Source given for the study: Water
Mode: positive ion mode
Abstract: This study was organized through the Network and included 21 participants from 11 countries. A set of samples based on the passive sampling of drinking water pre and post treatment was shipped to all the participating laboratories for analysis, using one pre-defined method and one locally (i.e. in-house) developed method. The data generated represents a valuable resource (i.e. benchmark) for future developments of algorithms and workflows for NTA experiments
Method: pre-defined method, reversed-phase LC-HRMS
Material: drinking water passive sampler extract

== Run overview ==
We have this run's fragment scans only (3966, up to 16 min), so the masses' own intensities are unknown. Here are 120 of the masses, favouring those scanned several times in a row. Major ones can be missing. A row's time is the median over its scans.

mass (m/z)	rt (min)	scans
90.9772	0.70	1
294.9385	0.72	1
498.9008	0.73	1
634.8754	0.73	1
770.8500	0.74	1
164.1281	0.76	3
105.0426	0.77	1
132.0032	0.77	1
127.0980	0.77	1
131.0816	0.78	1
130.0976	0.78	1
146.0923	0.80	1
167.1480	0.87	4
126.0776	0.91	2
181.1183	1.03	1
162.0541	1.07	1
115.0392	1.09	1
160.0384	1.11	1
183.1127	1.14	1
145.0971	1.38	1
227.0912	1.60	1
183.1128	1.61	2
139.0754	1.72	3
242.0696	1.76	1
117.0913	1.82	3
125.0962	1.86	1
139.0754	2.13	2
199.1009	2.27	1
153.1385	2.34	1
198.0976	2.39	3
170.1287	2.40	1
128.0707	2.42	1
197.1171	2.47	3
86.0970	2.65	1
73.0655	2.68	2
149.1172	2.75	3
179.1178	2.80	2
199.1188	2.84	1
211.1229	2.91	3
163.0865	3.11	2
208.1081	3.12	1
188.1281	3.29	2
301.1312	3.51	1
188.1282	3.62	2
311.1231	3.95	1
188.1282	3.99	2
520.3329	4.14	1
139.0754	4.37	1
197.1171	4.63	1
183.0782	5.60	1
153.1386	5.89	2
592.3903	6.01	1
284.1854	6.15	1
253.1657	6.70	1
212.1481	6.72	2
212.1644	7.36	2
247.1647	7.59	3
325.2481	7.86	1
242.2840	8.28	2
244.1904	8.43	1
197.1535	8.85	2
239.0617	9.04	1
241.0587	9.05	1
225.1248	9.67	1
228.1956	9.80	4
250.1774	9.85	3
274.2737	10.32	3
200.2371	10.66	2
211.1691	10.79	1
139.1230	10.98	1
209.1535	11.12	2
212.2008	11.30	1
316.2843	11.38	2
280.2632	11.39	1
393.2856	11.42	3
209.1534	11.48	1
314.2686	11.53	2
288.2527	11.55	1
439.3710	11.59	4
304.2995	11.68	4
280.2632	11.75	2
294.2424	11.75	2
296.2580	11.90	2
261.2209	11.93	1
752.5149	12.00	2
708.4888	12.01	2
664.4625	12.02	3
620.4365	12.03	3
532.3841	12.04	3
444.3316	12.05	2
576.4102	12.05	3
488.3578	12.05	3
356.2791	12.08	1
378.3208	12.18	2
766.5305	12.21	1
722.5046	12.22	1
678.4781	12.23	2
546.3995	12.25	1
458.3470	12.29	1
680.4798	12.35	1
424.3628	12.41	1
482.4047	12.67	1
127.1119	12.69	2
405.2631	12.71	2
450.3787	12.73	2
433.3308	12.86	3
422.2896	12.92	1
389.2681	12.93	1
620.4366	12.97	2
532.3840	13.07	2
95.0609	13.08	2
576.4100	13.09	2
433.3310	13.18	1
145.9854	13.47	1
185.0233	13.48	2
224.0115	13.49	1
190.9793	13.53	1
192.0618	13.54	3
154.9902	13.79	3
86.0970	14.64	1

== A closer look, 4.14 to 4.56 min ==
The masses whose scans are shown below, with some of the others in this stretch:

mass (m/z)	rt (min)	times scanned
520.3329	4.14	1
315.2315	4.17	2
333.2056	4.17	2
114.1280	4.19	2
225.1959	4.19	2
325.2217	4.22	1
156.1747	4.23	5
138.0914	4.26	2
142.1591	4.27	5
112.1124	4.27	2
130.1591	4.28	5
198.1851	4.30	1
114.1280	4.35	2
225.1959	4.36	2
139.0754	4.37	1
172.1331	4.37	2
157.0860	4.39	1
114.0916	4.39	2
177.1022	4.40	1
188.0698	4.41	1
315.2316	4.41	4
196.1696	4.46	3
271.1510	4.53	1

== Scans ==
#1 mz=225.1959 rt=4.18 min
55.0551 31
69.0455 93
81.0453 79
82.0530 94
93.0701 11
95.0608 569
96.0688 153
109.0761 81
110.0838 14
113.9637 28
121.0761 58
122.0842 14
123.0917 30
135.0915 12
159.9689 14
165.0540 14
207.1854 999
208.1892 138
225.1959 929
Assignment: C13H25N2O+; most likely C13H24N2O as [M+H]+. No structure assigned. Confidence 0.99.
Assigned peaks:
  69.0455 C3H5N2+
  81.0453 C4H5N2+
  95.0608 C5H7N2+
  109.0761 C6H9N2+
  121.0761 C7H9N2+
  207.1854 C13H23N2+ loss of H2O
  225.1959 C13H25N2O+ precursor
Candidates for C13H24N2O [M+H]+, with the chance of each:
  1-(1H-imidazol-2-yl)decan-1-ol, CCCCCCCCCC(O)c1ncc[nH]1, p=31%
  none of these, p=69%

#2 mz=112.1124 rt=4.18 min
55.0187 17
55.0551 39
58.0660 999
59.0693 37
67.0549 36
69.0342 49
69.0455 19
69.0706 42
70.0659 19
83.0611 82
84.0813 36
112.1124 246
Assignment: Ion formula C7H14N+; adduct and structure open. Confidence 0.91.
Assigned peaks:
  58.0660 C3H8N+ loss of C4H6
  69.0706 C5H9+ loss of C2H5N
  112.1124 C7H14N+ precursor
Candidates for C7H14N [M]+, with the chance of each:
  1,1-dimethyl-3,6-dihydro-2H-pyridin-1-ium, C[N+]1(C)CC=CCC1, p=41%
  C=CC1CC[N+]1(C)C (in silico), p=3%
  none of these, p=56%

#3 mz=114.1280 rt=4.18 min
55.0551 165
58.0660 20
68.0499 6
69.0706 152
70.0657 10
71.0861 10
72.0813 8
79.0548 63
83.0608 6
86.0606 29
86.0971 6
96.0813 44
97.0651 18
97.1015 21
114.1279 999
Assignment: C7H16N+; most likely C7H15N as [M+H]+. No structure assigned. Confidence 0.97.
Assigned peaks:
  55.0551 C4H7+ loss of C3H9N
  58.0660 C3H8N+ loss of C4H8
  69.0706 C5H9+ loss of C2H7N
  70.0657 C4H8N+ loss of C3H8
  71.0861 C5H11+ loss of C2H5N
  72.0813 C4H10N+ loss of C3H6
  97.1015 C7H13+ loss of NH3
  114.1279 C7H16N+ precursor
Candidates for C7H15N [M+H]+, with the chance of each:
  Azocane, C1CCCNCCC1, p=11%
  2,6-Dimethylpiperidine, CC1CCCC(C)N1, p=5%
  2-ethylpiperidine, CCC1CCCCN1, p=5%
  2,4-dimethylpiperidine, CC1CCNC(C)C1, p=4%
  none of these, p=75%

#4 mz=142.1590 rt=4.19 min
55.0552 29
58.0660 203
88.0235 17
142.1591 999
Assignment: Ion formula C9H20N+; adduct and structure open. Confidence 0.99.
Assigned peaks:
  55.0552 C4H7+ loss of C5H13N
  58.0660 C3H8N+ loss of C6H12
  142.1591 C9H20N+ precursor

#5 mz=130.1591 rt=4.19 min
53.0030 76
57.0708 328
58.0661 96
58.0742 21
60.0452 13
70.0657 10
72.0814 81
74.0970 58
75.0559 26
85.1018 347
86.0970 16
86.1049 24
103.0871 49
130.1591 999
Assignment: Ion formula C8H20N+; adduct and structure open. Confidence 0.97. Class: Organonitrogen compounds.
Assigned peaks:
  57.0708 C4H9+ loss of C4H11N
  58.0661 C3H8N+ loss of C5H12
  72.0814 C4H10N+ loss of C4H10
  74.0970 C4H12N+ loss of C4H8
  85.1018 C6H13+ loss of C2H7N
  86.0970 C5H12N+ loss of C3H8
  130.1591 C8H20N+ precursor

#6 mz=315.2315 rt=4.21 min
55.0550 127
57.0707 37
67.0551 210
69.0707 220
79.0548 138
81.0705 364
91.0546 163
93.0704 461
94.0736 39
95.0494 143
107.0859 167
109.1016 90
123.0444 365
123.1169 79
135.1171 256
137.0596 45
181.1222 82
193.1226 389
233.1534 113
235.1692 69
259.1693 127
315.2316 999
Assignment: C21H31O2+; most likely C21H30O2 as [M+H]+. No structure assigned. Confidence 0.97.
Assigned peaks:
  55.0550 C4H7+
  57.0707 C4H9+
  67.0551 C5H7+
  69.0707 C5H9+
  79.0548 C6H7+
  81.0705 C6H9+
  91.0546 C7H7+
  93.0704 C7H9+
  95.0494 C6H7O+
  107.0859 C8H11+
  109.1016 C8H13+
  123.0444 C7H7O2+
  123.1169 C9H15+
  135.1171 C10H15+
  137.0596 C8H9O2+
  181.1222 C11H17O2+
  193.1226 C12H17O2+
  233.1534 C15H21O2+ loss of C6H10
  235.1692 C15H23O2+ loss of C6H8
  259.1693 C17H23O2+ loss of C4H8
  315.2316 C21H31O2+ precursor
Candidates for C21H30O2 [M+H]+, with the chance of each:
  delta9-Tetrahydrocannabinol, CCCCCc1cc(O)c2c(c1)OC(C)(C)C1CCC(C)=CC21, p=16%
  Cannabidiol, C=C(C)C1CCC(C)=CC1c1c(O)cc(CCCCC)cc1O, p=14%
  C=C(C)C1CC(C)C=CC1c1c(O)cc(CCCCC)cc1O, p=4%
  C=C(C)C1CCC=C(C)C1c1c(O)cc(CCCCC)cc1O, p=4%
  none of these, p=62%

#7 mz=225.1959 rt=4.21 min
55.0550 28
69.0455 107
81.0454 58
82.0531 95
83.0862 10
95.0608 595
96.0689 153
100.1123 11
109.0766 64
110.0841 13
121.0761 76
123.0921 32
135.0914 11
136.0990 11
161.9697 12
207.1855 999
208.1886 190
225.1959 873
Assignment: C13H25N2O+; most likely C13H24N2O as [M+H]+. No structure assigned. Confidence 0.99.
Assigned peaks:
  69.0455 C3H5N2+
  81.0454 C4H5N2+
  95.0608 C5H7N2+
  109.0766 C6H9N2+
  121.0761 C7H9N2+
  207.1855 C13H23N2+ loss of H2O
  225.1959 C13H25N2O+ precursor
Candidates for C13H24N2O [M+H]+, with the chance of each:
  1-(1H-imidazol-2-yl)decan-1-ol, CCCCCCCCCC(O)c1ncc[nH]1, p=31%
  none of these, p=69%

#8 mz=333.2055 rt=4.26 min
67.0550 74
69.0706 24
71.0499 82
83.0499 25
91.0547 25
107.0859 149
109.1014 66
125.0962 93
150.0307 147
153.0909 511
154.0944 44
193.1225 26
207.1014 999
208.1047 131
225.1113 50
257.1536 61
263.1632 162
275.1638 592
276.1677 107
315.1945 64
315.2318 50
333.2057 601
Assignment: C20H29O4+; most likely C20H28O4 as [M+H]+. No structure assigned. Confidence 0.97. Class: Benzopyrans.
Assigned peaks:
  67.0550 C5H7+
  71.0499 C4H7O+
  107.0859 C8H11+
  109.1014 C8H13+
  125.0962 C8H13O+
  150.0307 C8H6O3+•
  153.0909 C9H13O2+
  207.1014 C12H15O3+
  257.1536 C17H21O2+ loss of C3H8O2
  275.1638 C17H23O3+ loss of C3H6O
  333.2057 C20H29O4+ precursor
Candidates for C20H28O4 [M+H]+, with the chance of each:
  Cannabichromanon, CCCCCc1cc(O)c2c(c1)OC(C)(C)C(CCC(C)=O)C2=O, p=53%
  none of these, p=47%

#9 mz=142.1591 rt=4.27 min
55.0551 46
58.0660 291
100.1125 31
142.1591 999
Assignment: Ion formula C9H20N+; adduct and structure open. Confidence 0.99.
Assigned peaks:
  55.0551 C4H7+ loss of C5H13N
  58.0660 C3H8N+ loss of C6H12
  100.1125 C6H14N+ loss of C3H6
  142.1591 C9H20N+ precursor

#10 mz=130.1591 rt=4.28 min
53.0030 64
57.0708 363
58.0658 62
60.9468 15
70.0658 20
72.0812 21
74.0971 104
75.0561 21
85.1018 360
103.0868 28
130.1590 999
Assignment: Ion formula C8H20N+; adduct and structure open. Confidence 0.97. Class: Organonitrogen compounds.
Assigned peaks:
  57.0708 C4H9+ loss of C4H11N
  58.0658 C3H8N+ loss of C5H12
  72.0812 C4H10N+ loss of C4H10
  74.0971 C4H12N+ loss of C4H8
  85.1018 C6H13+ loss of C2H7N
  130.1590 C8H20N+ precursor

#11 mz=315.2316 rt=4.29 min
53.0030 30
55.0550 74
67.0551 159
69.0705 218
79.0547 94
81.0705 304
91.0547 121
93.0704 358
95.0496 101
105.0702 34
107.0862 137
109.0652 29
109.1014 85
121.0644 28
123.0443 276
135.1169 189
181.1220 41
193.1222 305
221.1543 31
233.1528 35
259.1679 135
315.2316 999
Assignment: C21H31O2+; most likely C21H30O2 as [M+H]+. No structure assigned. Confidence 0.97.
Assigned peaks:
  53.0030 C3HO+
  55.0550 C4H7+
  67.0551 C5H7+
  69.0705 C5H9+
  79.0547 C6H7+
  81.0705 C6H9+
  91.0547 C7H7+
  93.0704 C7H9+
  95.0496 C6H7O+
  105.0702 C8H9+
  107.0862 C8H11+
  109.0652 C7H9O+
  109.1014 C8H13+
  121.0644 C8H9O+
  123.0443 C7H7O2+
  135.1169 C10H15+
  181.1220 C11H17O2+
  193.1222 C12H17O2+
  221.1543 C14H21O2+ loss of C7H10
  315.2316 C21H31O2+ precursor
Candidates for C21H30O2 [M+H]+, with the chance of each:
  delta9-Tetrahydrocannabinol, CCCCCc1cc(O)c2c(c1)OC(C)(C)C1CCC(C)=CC21, p=16%
  Cannabidiol, C=C(C)C1CCC(C)=CC1c1c(O)cc(CCCCC)cc1O, p=14%
  C=C(C)C1CC(C)C=CC1c1c(O)cc(CCCCC)cc1O, p=4%
  C=C(C)C1CCC=C(C)C1c1c(O)cc(CCCCC)cc1O, p=4%
  none of these, p=62%

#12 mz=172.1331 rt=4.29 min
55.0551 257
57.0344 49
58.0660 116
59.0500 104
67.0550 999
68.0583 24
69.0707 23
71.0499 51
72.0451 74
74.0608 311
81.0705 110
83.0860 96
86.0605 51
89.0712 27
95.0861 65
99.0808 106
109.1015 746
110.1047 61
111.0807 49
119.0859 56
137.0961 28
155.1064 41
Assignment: Ion formula C9H18NO2+; adduct and structure open. Confidence 1.00.
Assigned peaks:
  55.0551 C4H7+
  57.0344 C3H5O+
  59.0500 C3H7O+
  67.0550 C5H7+
  71.0499 C4H7O+
  81.0705 C6H9+ loss of C3H9NO2
  83.0860 C6H11+ loss of C3H7NO2
  95.0861 C7H11+ loss of C2H7NO2
  99.0808 C6H11O+ loss of C3H7NO
  109.1015 C8H13+ loss of CH5NO2
  111.0807 C7H11O+ loss of C2H7NO
  119.0859 C9H11+ loss of 2 H2O + NH3
  155.1064 C9H15O2+ loss of NH3

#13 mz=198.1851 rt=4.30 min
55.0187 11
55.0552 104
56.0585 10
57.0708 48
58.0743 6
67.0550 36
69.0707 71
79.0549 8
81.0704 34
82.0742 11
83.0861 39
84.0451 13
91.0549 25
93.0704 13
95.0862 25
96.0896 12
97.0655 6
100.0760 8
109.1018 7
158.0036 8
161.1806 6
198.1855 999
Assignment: C12H24NO+; most likely C12H23NO as [M+H]+. No structure assigned. Confidence 0.97.
Assigned peaks:
  55.0187 C3H3O+
  55.0552 C4H7+
  57.0708 C4H9+
  67.0550 C5H7+
  69.0707 C5H9+
  79.0549 C6H7+
  81.0704 C6H9+
  83.0861 C6H11+
  84.0451 C4H6NO+
  91.0549 C7H7+
  93.0704 C7H9+
  95.0862 C7H11+
  97.0655 C6H9O+
  100.0760 C5H10NO+ loss of C7H14
  109.1018 C8H13+ loss of C4H11NO
  198.1855 C12H24NO+ precursor

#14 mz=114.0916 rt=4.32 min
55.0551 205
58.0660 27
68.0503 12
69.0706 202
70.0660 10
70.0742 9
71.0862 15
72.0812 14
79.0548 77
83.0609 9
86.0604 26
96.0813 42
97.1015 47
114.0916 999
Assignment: Ion formula C6H12NO+; adduct and structure open. Confidence 1.00.
Assigned peaks:
  55.0551 C4H7+ loss of C2H5NO
  58.0660 C3H8N+ loss of C3H4O
  68.0503 C4H6N+ loss of C2H6O
  69.0706 C5H9+ loss of CH3NO
  70.0660 C4H8N+ loss of C2H4O
  71.0862 C5H11+ loss of HNCO
  72.0812 C4H10N+ loss of C2H2O
  79.0548 C6H7+ loss of H2O + NH3
  86.0604 C4H8NO+ loss of C2H4
  96.0813 C6H10N+ loss of H2O
  114.0916 C6H12NO+ precursor

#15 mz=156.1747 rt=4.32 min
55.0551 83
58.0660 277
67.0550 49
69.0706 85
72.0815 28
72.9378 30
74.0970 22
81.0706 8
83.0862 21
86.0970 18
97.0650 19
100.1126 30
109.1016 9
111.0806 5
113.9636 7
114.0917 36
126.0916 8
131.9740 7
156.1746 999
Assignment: Ion formula C10H22N+; adduct and structure open. Confidence 0.99.
Assigned peaks:
  55.0551 C4H7+
  58.0660 C3H8N+ loss of C7H14
  67.0550 C5H7+
  69.0706 C5H9+ loss of C5H13N
  72.0815 C4H10N+ loss of C6H12
  74.0970 C4H12N+ loss of C6H10
  83.0862 C6H11+ loss of C4H11N
  86.0970 C5H12N+ loss of C5H10
  100.1126 C6H14N+ loss of C4H8
  156.1746 C10H22N+ precursor

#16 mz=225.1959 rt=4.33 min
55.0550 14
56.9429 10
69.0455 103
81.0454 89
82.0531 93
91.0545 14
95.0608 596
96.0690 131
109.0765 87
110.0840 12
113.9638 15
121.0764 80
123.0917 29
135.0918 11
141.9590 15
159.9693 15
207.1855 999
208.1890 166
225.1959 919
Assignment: C13H25N2O+; most likely C13H24N2O as [M+H]+. No structure assigned. Confidence 0.99.
Assigned peaks:
  69.0455 C3H5N2+
  81.0454 C4H5N2+
  95.0608 C5H7N2+
  109.0765 C6H9N2+
  121.0764 C7H9N2+
  207.1855 C13H23N2+ loss of H2O
  225.1959 C13H25N2O+ precursor
Candidates for C13H24N2O [M+H]+, with the chance of each:
  1-(1H-imidazol-2-yl)decan-1-ol, CCCCCCCCCC(O)c1ncc[nH]1, p=31%
  none of these, p=69%

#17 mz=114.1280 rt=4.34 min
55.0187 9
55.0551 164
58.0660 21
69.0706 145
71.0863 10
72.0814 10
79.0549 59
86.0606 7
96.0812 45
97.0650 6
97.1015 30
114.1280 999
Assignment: C7H16N+; most likely C7H15N as [M+H]+. No structure assigned. Confidence 0.97.
Assigned peaks:
  55.0551 C4H7+ loss of C3H9N
  58.0660 C3H8N+ loss of C4H8
  69.0706 C5H9+ loss of C2H7N
  71.0863 C5H11+ loss of C2H5N
  72.0814 C4H10N+ loss of C3H6
  97.1015 C7H13+ loss of NH3
  114.1280 C7H16N+ precursor
Candidates for C7H15N [M+H]+, with the chance of each:
  Azocane, C1CCCNCCC1, p=11%
  2,6-Dimethylpiperidine, CC1CCCC(C)N1, p=5%
  2-ethylpiperidine, CCC1CCCCN1, p=5%
  2,4-dimethylpiperidine, CC1CCNC(C)C1, p=4%
  none of these, p=75%

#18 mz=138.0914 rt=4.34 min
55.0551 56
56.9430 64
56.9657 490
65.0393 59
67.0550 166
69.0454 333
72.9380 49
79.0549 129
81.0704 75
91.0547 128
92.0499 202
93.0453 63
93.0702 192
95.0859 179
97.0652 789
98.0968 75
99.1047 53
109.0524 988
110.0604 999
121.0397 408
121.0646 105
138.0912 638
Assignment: Ion formula C8H12NO+; adduct and structure open. Confidence 1.00.
Assigned peaks:
  55.0551 C4H7+ loss of C4H5NO
  65.0393 C5H5+ loss of C3H7NO
  67.0550 C5H7+ loss of C3H5NO
  79.0549 C6H7+ loss of C2H5NO
  81.0704 C6H9+ loss of C2H3NO
  91.0547 C7H7+ loss of CH5NO
  92.0499 C6H6N+ loss of C2H6O
  93.0702 C7H9+ loss of CH3NO
  95.0859 C7H11+ loss of HNCO
  97.0652 C6H9O+ loss of C2H3N
  109.0524 C6H7NO+•
  110.0604 C6H8NO+ loss of C2H4
  121.0646 C8H9O+ loss of NH3
  138.0912 C8H12NO+ precursor

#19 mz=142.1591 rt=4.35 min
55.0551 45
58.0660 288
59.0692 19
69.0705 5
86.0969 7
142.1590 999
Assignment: Ion formula C9H20N+; adduct and structure open. Confidence 1.00.
Assigned peaks:
  55.0551 C4H7+ loss of C5H13N
  58.0660 C3H8N+ loss of C6H12
  142.1590 C9H20N+ precursor
Candidates for C9H20N [M]+, with the chance of each:
  1,1-dimethyl-2-propylpyrrolidin-1-ium, CCCC1CCC[N+]1(C)C, p=16%
  1,1,2,2,3-pentamethylpyrrolidin-1-ium, CC1CC[N+](C)(C)C1(C)C, p=7%
  1,1,3,5-tetramethylpiperidin-1-ium, CC1CC(C)C[N+](C)(C)C1, p=7%
  none of these, p=70%

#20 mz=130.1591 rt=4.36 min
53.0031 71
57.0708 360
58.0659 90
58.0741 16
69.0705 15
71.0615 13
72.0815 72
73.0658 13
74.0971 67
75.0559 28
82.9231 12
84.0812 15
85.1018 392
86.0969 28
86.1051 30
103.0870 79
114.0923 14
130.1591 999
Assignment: Ion formula C8H20N+; adduct and structure open. Confidence 0.97. Class: Organonitrogen compounds.
Assigned peaks:
  57.0708 C4H9+ loss of C4H11N
  58.0659 C3H8N+ loss of C5H12
  72.0815 C4H10N+ loss of C4H10
  74.0971 C4H12N+ loss of C4H8
  85.1018 C6H13+ loss of C2H7N
  86.0969 C5H12N+ loss of C3H8
  130.1591 C8H20N+ precursor

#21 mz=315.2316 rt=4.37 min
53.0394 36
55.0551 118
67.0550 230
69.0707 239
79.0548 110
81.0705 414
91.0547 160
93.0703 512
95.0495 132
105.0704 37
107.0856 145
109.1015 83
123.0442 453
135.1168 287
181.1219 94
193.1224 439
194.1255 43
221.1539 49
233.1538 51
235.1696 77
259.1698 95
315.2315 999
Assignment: C21H31O2+; most likely C21H30O2 as [M+H]+. No structure assigned. Confidence 0.97.
Assigned peaks:
  53.0394 C4H5+
  55.0551 C4H7+
  67.0550 C5H7+
  69.0707 C5H9+
  79.0548 C6H7+
  81.0705 C6H9+
  91.0547 C7H7+
  93.0703 C7H9+
  95.0495 C6H7O+
  105.0704 C8H9+
  107.0856 C8H11+
  109.1015 C8H13+
  123.0442 C7H7O2+
  135.1168 C10H15+
  181.1219 C11H17O2+
  193.1224 C12H17O2+
  221.1539 C14H21O2+ loss of C7H10
  233.1538 C15H21O2+ loss of C6H10
  235.1696 C15H23O2+ loss of C6H8
  259.1698 C17H23O2+ loss of C4H8
  315.2315 C21H31O2+ precursor
Candidates for C21H30O2 [M+H]+, with the chance of each:
  delta9-Tetrahydrocannabinol, CCCCCc1cc(O)c2c(c1)OC(C)(C)C1CCC(C)=CC21, p=16%
  Cannabidiol, C=C(C)C1CCC(C)=CC1c1c(O)cc(CCCCC)cc1O, p=14%
  C=C(C)C1CC(C)C=CC1c1c(O)cc(CCCCC)cc1O, p=4%
  C=C(C)C1CCC=C(C)C1c1c(O)cc(CCCCC)cc1O, p=4%
  none of these, p=62%

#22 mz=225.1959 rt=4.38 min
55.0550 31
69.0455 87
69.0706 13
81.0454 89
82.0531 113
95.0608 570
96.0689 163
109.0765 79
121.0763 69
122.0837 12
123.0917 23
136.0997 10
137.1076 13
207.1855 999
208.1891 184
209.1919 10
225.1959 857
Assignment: C13H25N2O+; most likely C13H24N2O as [M+H]+. No structure assigned. Confidence 0.99.
Assigned peaks:
  69.0455 C3H5N2+
  81.0454 C4H5N2+
  95.0608 C5H7N2+
  109.0765 C6H9N2+
  121.0763 C7H9N2+
  207.1855 C13H23N2+ loss of H2O
  225.1959 C13H25N2O+ precursor
Candidates for C13H24N2O [M+H]+, with the chance of each:
  1-(1H-imidazol-2-yl)decan-1-ol, CCCCCCCCCC(O)c1ncc[nH]1, p=31%
  none of these, p=69%

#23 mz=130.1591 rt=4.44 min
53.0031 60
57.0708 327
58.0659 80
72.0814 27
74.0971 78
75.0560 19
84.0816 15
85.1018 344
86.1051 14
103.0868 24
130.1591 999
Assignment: Ion formula C8H20N+; adduct and structure open. Confidence 0.97. Class: Organonitrogen compounds.
Assigned peaks:
  57.0708 C4H9+ loss of C4H11N
  58.0659 C3H8N+ loss of C5H12
  72.0814 C4H10N+ loss of C4H10
  74.0971 C4H12N+ loss of C4H8
  85.1018 C6H13+ loss of C2H7N
  130.1591 C8H20N+ precursor

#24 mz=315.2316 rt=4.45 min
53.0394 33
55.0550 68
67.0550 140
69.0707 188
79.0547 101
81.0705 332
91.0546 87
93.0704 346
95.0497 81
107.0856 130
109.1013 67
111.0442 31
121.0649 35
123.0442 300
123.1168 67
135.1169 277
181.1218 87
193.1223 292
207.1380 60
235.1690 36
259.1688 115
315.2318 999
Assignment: C21H31O2+; most likely C21H30O2 as [M+H]+. No structure assigned. Confidence 0.97.
Assigned peaks:
  53.0394 C4H5+
  55.0550 C4H7+
  67.0550 C5H7+
  69.0707 C5H9+
  79.0547 C6H7+
  81.0705 C6H9+
  91.0546 C7H7+
  93.0704 C7H9+
  95.0497 C6H7O+
  107.0856 C8H11+
  109.1013 C8H13+
  111.0442 C6H7O2+
  121.0649 C8H9O+
  123.0442 C7H7O2+
  123.1168 C9H15+
  135.1169 C10H15+
  181.1218 C11H17O2+
  193.1223 C12H17O2+
  207.1380 C13H19O2+
  235.1690 C15H23O2+ loss of C6H8
  259.1688 C17H23O2+ loss of C4H8
  315.2318 C21H31O2+ precursor
Candidates for C21H30O2 [M+H]+, with the chance of each:
  delta9-Tetrahydrocannabinol, CCCCCc1cc(O)c2c(c1)OC(C)(C)C1CCC(C)=CC21, p=16%
  Cannabidiol, C=C(C)C1CCC(C)=CC1c1c(O)cc(CCCCC)cc1O, p=14%
  C=C(C)C1CC(C)C=CC1c1c(O)cc(CCCCC)cc1O, p=4%
  C=C(C)C1CCC=C(C)C1c1c(O)cc(CCCCC)cc1O, p=4%
  none of these, p=62%

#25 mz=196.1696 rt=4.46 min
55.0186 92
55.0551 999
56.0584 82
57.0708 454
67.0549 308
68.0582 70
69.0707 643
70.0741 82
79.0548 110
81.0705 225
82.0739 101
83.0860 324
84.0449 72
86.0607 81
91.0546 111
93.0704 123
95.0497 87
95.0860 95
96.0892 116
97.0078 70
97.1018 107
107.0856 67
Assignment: Ion formula C12H22NO+; adduct and structure open. Confidence 1.00.
Assigned peaks:
  55.0186 C3H3O+
  55.0551 C4H7+
  57.0708 C4H9+
  67.0549 C5H7+
  69.0707 C5H9+
  79.0548 C6H7+
  81.0705 C6H9+
  83.0860 C6H11+
  84.0449 C4H6NO+
  86.0607 C4H8NO+
  91.0546 C7H7+
  93.0704 C7H9+
  95.0497 C6H7O+
  95.0860 C7H11+
  97.1018 C7H13+ loss of C5H9NO
  107.0856 C8H11+ loss of C4H11NO

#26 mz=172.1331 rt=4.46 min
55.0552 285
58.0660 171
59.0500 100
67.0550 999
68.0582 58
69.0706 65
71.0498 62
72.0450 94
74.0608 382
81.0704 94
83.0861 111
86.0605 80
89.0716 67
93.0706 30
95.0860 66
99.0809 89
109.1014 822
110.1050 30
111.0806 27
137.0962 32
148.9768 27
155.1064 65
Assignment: Ion formula C9H18NO2+; adduct and structure open. Confidence 1.00.
Assigned peaks:
  55.0552 C4H7+
  59.0500 C3H7O+
  67.0550 C5H7+
  69.0706 C5H9+
  71.0498 C4H7O+
  81.0704 C6H9+ loss of C3H9NO2
  83.0861 C6H11+ loss of C3H7NO2
  95.0860 C7H11+ loss of C2H7NO2
  99.0809 C6H11O+ loss of C3H7NO
  109.1014 C8H13+ loss of CH5NO2
  155.1064 C9H15O2+ loss of NH3

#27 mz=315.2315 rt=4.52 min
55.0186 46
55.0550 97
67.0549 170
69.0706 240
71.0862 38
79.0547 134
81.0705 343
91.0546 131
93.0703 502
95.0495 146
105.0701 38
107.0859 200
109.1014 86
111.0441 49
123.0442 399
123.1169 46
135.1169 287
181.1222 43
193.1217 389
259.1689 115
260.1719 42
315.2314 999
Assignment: C21H31O2+; most likely C21H30O2 as [M+H]+. No structure assigned. Confidence 0.97.
Assigned peaks:
  55.0186 C3H3O+
  55.0550 C4H7+
  67.0549 C5H7+
  69.0706 C5H9+
  71.0862 C5H11+
  79.0547 C6H7+
  81.0705 C6H9+
  91.0546 C7H7+
  93.0703 C7H9+
  95.0495 C6H7O+
  105.0701 C8H9+
  107.0859 C8H11+
  109.1014 C8H13+
  111.0441 C6H7O2+
  123.0442 C7H7O2+
  123.1169 C9H15+
  135.1169 C10H15+
  181.1222 C11H17O2+
  193.1217 C12H17O2+
  259.1689 C17H23O2+ loss of C4H8
  315.2314 C21H31O2+ precursor
Candidates for C21H30O2 [M+H]+, with the chance of each:
  delta9-Tetrahydrocannabinol, CCCCCc1cc(O)c2c(c1)OC(C)(C)C1CCC(C)=CC21, p=16%
  Cannabidiol, C=C(C)C1CCC(C)=CC1c1c(O)cc(CCCCC)cc1O, p=14%
  C=C(C)C1CC(C)C=CC1c1c(O)cc(CCCCC)cc1O, p=4%
  C=C(C)C1CCC=C(C)C1c1c(O)cc(CCCCC)cc1O, p=4%
  none of these, p=62%

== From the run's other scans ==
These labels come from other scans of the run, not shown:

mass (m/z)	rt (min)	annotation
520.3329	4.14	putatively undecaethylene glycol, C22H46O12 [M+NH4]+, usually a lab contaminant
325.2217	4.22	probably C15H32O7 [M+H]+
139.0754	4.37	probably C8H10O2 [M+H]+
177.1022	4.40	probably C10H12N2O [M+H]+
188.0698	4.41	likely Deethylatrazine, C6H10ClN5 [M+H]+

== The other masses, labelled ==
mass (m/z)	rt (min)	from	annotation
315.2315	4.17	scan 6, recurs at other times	probably C21H30O2 [M+H]+ (perhaps background, or a peak's tail)
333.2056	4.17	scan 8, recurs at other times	probably C20H28O4 [M+H]+ (perhaps background, or a peak's tail)
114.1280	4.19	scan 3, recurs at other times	probably C7H15N [M+H]+ (perhaps background, or a peak's tail)
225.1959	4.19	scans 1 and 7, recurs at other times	probably C13H24N2O [M+H]+ (perhaps background, or a peak's tail)
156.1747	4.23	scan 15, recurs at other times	C10H22N+ (perhaps background, or a peak's tail)
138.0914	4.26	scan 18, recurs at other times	C8H12NO+ (perhaps background, or a peak's tail)
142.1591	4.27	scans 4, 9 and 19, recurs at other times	C9H20N+ (perhaps background, or a peak's tail)
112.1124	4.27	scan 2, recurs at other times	C7H14N+ (perhaps background, or a peak's tail)
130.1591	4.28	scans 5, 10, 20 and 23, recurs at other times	C8H20N+ (perhaps background, or a peak's tail)
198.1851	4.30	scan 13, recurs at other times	probably C12H23NO [M+H]+ (perhaps background, or a peak's tail)
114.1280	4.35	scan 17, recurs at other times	probably C7H15N [M+H]+ (perhaps background, or a peak's tail)
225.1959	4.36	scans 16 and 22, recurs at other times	probably C13H24N2O [M+H]+ (perhaps background, or a peak's tail)
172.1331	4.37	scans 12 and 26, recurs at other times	C9H18NO2+ (perhaps background, or a peak's tail)
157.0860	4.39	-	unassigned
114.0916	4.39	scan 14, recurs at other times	C6H12NO+ (perhaps background, or a peak's tail)
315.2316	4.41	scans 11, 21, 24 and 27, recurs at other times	probably C21H30O2 [M+H]+ (perhaps background, or a peak's tail)
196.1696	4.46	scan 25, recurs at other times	C12H22NO+ (perhaps background, or a peak's tail)
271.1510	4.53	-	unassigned